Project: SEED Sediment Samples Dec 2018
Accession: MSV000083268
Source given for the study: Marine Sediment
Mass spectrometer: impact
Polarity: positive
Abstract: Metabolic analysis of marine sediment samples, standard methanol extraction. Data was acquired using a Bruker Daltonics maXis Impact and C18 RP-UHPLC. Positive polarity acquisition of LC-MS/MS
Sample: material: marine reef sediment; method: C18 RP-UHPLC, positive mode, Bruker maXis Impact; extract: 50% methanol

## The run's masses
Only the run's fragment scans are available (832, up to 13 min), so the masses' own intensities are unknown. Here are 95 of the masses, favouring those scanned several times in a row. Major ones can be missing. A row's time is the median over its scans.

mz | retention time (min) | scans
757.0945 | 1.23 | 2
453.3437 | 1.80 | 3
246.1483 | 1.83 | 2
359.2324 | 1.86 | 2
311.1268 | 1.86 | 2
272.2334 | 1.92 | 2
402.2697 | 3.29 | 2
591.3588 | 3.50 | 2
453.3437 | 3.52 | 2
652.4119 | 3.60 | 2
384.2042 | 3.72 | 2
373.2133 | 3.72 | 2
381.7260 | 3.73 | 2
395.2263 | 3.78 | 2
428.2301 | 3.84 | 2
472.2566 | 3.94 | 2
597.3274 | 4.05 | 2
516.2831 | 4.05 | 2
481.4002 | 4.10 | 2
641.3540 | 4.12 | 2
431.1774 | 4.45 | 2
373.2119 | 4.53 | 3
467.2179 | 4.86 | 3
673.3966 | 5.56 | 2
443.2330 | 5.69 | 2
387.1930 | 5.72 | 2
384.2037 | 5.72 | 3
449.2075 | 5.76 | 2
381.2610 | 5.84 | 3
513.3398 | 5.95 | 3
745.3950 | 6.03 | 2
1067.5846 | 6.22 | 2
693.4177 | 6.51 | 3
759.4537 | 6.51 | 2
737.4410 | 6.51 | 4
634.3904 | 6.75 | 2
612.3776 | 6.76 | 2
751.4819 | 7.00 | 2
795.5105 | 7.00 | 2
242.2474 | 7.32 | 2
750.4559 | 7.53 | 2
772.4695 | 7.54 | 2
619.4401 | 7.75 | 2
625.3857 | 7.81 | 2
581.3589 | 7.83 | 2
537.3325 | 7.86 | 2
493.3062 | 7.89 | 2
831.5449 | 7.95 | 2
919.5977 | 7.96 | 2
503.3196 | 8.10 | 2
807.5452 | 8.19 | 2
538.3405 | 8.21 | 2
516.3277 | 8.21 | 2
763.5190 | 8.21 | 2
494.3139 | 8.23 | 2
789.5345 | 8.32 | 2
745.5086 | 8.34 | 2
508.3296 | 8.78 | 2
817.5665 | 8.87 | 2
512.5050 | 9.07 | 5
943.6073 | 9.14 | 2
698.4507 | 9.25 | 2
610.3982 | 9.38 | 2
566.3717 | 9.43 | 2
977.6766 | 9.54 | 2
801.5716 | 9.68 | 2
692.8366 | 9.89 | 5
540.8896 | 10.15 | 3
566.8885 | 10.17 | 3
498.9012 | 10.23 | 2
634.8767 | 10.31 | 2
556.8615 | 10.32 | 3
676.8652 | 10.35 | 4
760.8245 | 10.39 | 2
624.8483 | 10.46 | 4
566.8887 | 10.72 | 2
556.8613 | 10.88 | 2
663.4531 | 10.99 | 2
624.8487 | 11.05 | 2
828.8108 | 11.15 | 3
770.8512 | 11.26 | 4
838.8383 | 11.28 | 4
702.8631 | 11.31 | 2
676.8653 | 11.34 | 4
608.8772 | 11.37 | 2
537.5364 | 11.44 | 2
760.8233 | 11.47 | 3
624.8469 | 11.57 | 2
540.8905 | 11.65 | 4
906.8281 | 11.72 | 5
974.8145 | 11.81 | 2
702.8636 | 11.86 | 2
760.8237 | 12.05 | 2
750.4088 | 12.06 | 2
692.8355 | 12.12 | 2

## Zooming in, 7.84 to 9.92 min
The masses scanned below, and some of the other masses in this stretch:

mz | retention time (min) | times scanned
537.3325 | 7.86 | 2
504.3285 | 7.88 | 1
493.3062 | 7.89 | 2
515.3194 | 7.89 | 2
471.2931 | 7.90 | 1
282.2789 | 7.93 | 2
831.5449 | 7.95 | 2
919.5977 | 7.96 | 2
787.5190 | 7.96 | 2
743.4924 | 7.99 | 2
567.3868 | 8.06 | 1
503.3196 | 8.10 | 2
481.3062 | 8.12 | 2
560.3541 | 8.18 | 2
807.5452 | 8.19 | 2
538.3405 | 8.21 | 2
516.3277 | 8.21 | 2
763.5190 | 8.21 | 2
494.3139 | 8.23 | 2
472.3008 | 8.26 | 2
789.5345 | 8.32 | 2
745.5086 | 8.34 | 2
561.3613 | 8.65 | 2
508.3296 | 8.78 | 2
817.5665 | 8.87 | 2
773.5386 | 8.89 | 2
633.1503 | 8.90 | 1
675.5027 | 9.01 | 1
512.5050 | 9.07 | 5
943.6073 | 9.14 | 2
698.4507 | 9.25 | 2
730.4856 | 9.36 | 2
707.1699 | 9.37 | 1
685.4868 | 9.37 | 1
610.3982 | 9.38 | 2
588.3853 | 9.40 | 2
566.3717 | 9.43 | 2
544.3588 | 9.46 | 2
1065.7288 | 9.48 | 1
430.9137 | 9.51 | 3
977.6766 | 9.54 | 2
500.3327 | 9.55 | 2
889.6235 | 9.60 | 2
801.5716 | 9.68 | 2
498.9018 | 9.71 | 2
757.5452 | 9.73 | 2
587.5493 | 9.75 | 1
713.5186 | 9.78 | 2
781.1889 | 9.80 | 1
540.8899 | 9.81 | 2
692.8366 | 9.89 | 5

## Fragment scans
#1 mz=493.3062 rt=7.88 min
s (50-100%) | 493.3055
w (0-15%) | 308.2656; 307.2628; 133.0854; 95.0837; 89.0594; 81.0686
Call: Ion formula probably C30H41N2O4+. A better scan would help confirm this. Confidence 0.70.
Assigned peaks: 307.2628 = C20H35O2+; 493.3055 = C30H41N2O4+ precursor

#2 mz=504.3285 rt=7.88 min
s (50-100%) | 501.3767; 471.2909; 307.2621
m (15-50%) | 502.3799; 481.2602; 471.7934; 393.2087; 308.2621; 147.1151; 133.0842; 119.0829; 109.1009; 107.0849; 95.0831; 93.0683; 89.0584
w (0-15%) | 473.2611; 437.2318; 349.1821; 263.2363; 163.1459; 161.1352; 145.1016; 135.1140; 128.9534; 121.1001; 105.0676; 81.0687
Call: Small ions: 145.1016 C11H13+, 109.1009 C8H13+, 107.0849 C8H11+.

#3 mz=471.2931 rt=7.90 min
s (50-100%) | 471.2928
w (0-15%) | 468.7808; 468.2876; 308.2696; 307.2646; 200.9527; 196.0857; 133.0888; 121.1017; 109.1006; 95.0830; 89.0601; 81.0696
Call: Small ions: 109.1006 C8H13+, 89.0601 C4H9O2+, 81.0696 C6H9+. Often a marker: 89.0601 (polyethylene glycol unit); isomers are possible.

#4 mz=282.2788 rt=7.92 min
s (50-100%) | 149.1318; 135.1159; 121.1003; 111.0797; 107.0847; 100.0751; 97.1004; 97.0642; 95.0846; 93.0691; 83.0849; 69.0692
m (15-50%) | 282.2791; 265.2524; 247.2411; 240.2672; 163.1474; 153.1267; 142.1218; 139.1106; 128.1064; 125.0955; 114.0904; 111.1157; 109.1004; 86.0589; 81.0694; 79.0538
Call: Tentatively the lipid FA 18:1 amide (C18H35NO, [M+H]+). Confidence 0.51.
Assigned peaks: 69.0692 = C5H9+; 79.0538 = C6H7+; 81.0694 = C6H9+; 83.0849 = C6H11+; 93.0691 = C7H9+; 95.0846 = C7H11+; 97.0642 = C6H9O+; 97.1004 = C7H13+; 100.0751 = C5H10NO+; 107.0847 = C8H11+; 109.1004 = C8H13+; 111.0797 = C7H11O+; 111.1157 = C8H15+; 114.0904 = C6H12NO+; 121.1003 = C9H13+; 125.0955 = C8H13O+; 128.1064 = C7H14NO+; 135.1159 = C10H15+; 139.1106 = C9H15O+; 142.1218 = C8H16NO+; 149.1318 = C11H17+; 153.1267 = C10H17O+; 247.2411 = C18H31+ (loss of H2O + NH3); 265.2524 = C18H33O+ (loss of NH3); 282.2791 = C18H36NO+ precursor

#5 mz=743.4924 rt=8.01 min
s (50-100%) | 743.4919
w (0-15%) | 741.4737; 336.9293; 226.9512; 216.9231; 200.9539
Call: The ion is C38H72NaO12+. This ion alone may not settle the call.

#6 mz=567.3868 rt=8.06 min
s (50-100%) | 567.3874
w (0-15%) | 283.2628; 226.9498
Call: Ion formula probably C30H56NaO8+. A better scan would help confirm this.

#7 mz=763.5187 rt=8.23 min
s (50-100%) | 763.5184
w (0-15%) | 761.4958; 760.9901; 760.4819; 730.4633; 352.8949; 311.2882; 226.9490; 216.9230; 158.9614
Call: Ion formula probably C38H76NaO13+. A better scan would help confirm this.

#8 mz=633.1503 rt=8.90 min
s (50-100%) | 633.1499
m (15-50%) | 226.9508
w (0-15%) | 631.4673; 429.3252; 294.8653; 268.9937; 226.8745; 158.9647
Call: Ion formula probably C33H31Cl2N4O3S+. A better scan would help confirm this.

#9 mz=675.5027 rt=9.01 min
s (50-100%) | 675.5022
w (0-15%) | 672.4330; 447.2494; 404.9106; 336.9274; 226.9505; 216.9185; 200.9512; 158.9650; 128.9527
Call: Likely inorganic or metal-containing ion. Confidence 0.80.

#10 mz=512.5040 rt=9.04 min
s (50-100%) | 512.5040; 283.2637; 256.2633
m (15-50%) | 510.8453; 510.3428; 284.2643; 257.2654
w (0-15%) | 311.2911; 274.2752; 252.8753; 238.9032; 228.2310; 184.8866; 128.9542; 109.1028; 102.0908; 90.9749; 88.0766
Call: The ion is C32H66NO3+. A better scan would help confirm this. Confidence 0.96.
Assigned peaks: 88.0766 = C4H10NO+; 102.0908 = C5H12NO+; 228.2310 = C14H30NO+; 256.2633 = C16H34NO+; 283.2637 = C18H35O2+; 512.5040 = C32H66NO3+ precursor

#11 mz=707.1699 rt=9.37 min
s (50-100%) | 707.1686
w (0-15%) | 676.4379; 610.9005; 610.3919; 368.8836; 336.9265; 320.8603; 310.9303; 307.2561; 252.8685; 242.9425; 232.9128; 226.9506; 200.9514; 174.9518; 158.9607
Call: Likely siloxane background ion. A better scan would help confirm this. Confidence 0.88.

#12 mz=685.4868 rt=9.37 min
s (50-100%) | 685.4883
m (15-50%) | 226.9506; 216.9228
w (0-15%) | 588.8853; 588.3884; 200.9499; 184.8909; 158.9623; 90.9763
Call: Likely siloxane background ion. A better scan would help confirm this. Confidence 0.93.

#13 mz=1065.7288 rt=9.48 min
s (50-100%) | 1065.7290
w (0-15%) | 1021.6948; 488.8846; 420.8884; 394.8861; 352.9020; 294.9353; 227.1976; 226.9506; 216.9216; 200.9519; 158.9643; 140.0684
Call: Ion formula probably C56H105O18+. This ion alone may not settle the call.

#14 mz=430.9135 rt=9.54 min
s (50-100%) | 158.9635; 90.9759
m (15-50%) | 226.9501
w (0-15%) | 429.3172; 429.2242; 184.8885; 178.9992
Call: Likely salt cluster ion. Confidence 0.84.

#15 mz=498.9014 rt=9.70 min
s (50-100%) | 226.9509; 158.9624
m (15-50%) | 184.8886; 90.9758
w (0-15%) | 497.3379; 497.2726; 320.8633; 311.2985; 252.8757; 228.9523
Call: Likely salt cluster ion. Confidence 0.96.

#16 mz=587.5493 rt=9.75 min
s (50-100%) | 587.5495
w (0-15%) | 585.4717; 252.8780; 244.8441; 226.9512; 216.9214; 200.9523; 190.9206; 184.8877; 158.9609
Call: Likely inorganic or metal-containing ion. Confidence 0.80.

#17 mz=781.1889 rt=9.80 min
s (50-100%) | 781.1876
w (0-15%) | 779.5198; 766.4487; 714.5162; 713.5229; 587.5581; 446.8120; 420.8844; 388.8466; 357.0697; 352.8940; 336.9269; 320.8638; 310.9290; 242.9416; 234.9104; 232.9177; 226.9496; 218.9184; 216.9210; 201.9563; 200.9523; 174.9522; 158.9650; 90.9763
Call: Likely siloxane background ion. A better scan would help confirm this. Confidence 0.93.

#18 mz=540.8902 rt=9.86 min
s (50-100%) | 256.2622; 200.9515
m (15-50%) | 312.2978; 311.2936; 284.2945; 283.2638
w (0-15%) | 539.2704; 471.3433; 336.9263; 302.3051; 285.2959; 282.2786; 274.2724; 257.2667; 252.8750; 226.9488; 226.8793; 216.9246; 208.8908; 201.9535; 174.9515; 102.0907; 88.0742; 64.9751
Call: Likely inorganic or metal-containing ion. A better scan would help confirm this. Confidence 0.70.

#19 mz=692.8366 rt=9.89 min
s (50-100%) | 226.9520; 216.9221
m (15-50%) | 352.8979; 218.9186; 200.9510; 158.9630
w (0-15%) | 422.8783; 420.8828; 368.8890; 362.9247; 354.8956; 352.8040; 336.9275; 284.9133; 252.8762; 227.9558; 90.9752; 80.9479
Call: Likely inorganic or metal-containing ion. Confidence 0.80.

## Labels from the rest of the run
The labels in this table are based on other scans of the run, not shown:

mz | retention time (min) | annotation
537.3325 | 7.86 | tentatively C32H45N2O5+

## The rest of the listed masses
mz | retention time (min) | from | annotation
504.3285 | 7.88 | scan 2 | unlabelled
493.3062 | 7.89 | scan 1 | tentatively C30H41N2O4+
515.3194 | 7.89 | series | likely an ethoxylated polymer, in a series 44.026 Da apart in neutral mass
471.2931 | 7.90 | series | likely an ethoxylated polymer, in a series 44.026 Da apart in neutral mass
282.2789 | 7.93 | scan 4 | tentatively FA 18:1 amide, C18H35NO [M+H]+, usually a lab contaminant
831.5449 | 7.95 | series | likely an ethoxylated polymer, in a series 44.026 Da apart in neutral mass
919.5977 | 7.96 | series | likely an ethoxylated polymer, in a series 44.026 Da apart in neutral mass
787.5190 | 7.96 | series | likely an ethoxylated polymer, in a series 44.026 Da apart in neutral mass
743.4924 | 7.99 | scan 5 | probably C38H72NaO12+, in a PEG-type series, so probably a contaminant
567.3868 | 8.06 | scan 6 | tentatively C30H56NaO8+
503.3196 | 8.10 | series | likely an ethoxylated polymer, in a series 44.026 Da apart in neutral mass
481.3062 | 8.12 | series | likely an ethoxylated polymer, in a series 44.026 Da apart in neutral mass
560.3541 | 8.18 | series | likely an ethoxylated polymer, in a series 44.026 Da apart in neutral mass
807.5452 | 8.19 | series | likely an ethoxylated polymer, in a series 44.026 Da apart in neutral mass
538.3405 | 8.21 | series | likely an ethoxylated polymer, in a series 44.026 Da apart in neutral mass
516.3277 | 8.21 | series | likely an ethoxylated polymer, in a series 44.026 Da apart in neutral mass
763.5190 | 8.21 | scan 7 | tentatively C38H76NaO13+, in a PEG-type series, so probably a contaminant
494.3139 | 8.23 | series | likely an ethoxylated polymer, in a series 44.026 Da apart in neutral mass
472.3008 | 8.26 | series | likely an ethoxylated polymer, in a series 44.026 Da apart in neutral mass
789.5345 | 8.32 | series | likely an ethoxylated polymer, in a series 44.026 Da apart in neutral mass
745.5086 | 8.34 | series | likely an ethoxylated polymer, in a series 44.026 Da apart in neutral mass
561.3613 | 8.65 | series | likely an ethoxylated polymer, in a series 44.026 Da apart in neutral mass
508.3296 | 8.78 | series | likely an ethoxylated polymer, in a series 44.026 Da apart in neutral mass
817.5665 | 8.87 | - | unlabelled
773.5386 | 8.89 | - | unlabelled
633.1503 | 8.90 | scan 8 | tentatively C33H31Cl2N4O3S+
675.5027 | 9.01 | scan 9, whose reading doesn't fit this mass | unlabelled
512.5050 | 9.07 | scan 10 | probably C32H66NO3+
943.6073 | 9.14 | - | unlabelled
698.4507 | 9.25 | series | likely an ethoxylated polymer, in a series 44.026 Da apart in neutral mass
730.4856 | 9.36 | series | likely an ethoxylated polymer, in a series 44.026 Da apart in neutral mass
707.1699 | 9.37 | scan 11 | probably a siloxane background ion
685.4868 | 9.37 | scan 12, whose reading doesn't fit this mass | unlabelled
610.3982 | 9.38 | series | likely an ethoxylated polymer, in a series 44.026 Da apart in neutral mass
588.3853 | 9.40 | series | likely an ethoxylated polymer, in a series 44.026 Da apart in neutral mass
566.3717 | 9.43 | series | likely an ethoxylated polymer, in a series 44.026 Da apart in neutral mass
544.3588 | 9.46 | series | likely an ethoxylated polymer, in a series 44.026 Da apart in neutral mass
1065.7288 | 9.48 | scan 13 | tentatively C56H105O18+, in a PEG-type series, so probably a contaminant
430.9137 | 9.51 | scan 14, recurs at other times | probably a salt cluster ion (perhaps background, or a peak's tail)
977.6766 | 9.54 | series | likely an ethoxylated polymer, in a series 44.026 Da apart in neutral mass
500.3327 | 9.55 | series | likely an ethoxylated polymer, in a series 44.026 Da apart in neutral mass
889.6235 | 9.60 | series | likely an ethoxylated polymer, in a series 44.026 Da apart in neutral mass
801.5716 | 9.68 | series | likely an ethoxylated polymer, in a series 44.026 Da apart in neutral mass
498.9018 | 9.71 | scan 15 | probably a salt cluster ion
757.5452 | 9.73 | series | likely an ethoxylated polymer, in a series 44.026 Da apart in neutral mass
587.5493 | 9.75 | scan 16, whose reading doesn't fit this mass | unlabelled
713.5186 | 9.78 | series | likely an ethoxylated polymer, in a series 44.026 Da apart in neutral mass
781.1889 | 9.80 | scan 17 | probably a siloxane background ion
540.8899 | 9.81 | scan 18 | probably an inorganic or metal-containing ion
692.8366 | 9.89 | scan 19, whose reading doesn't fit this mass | unlabelled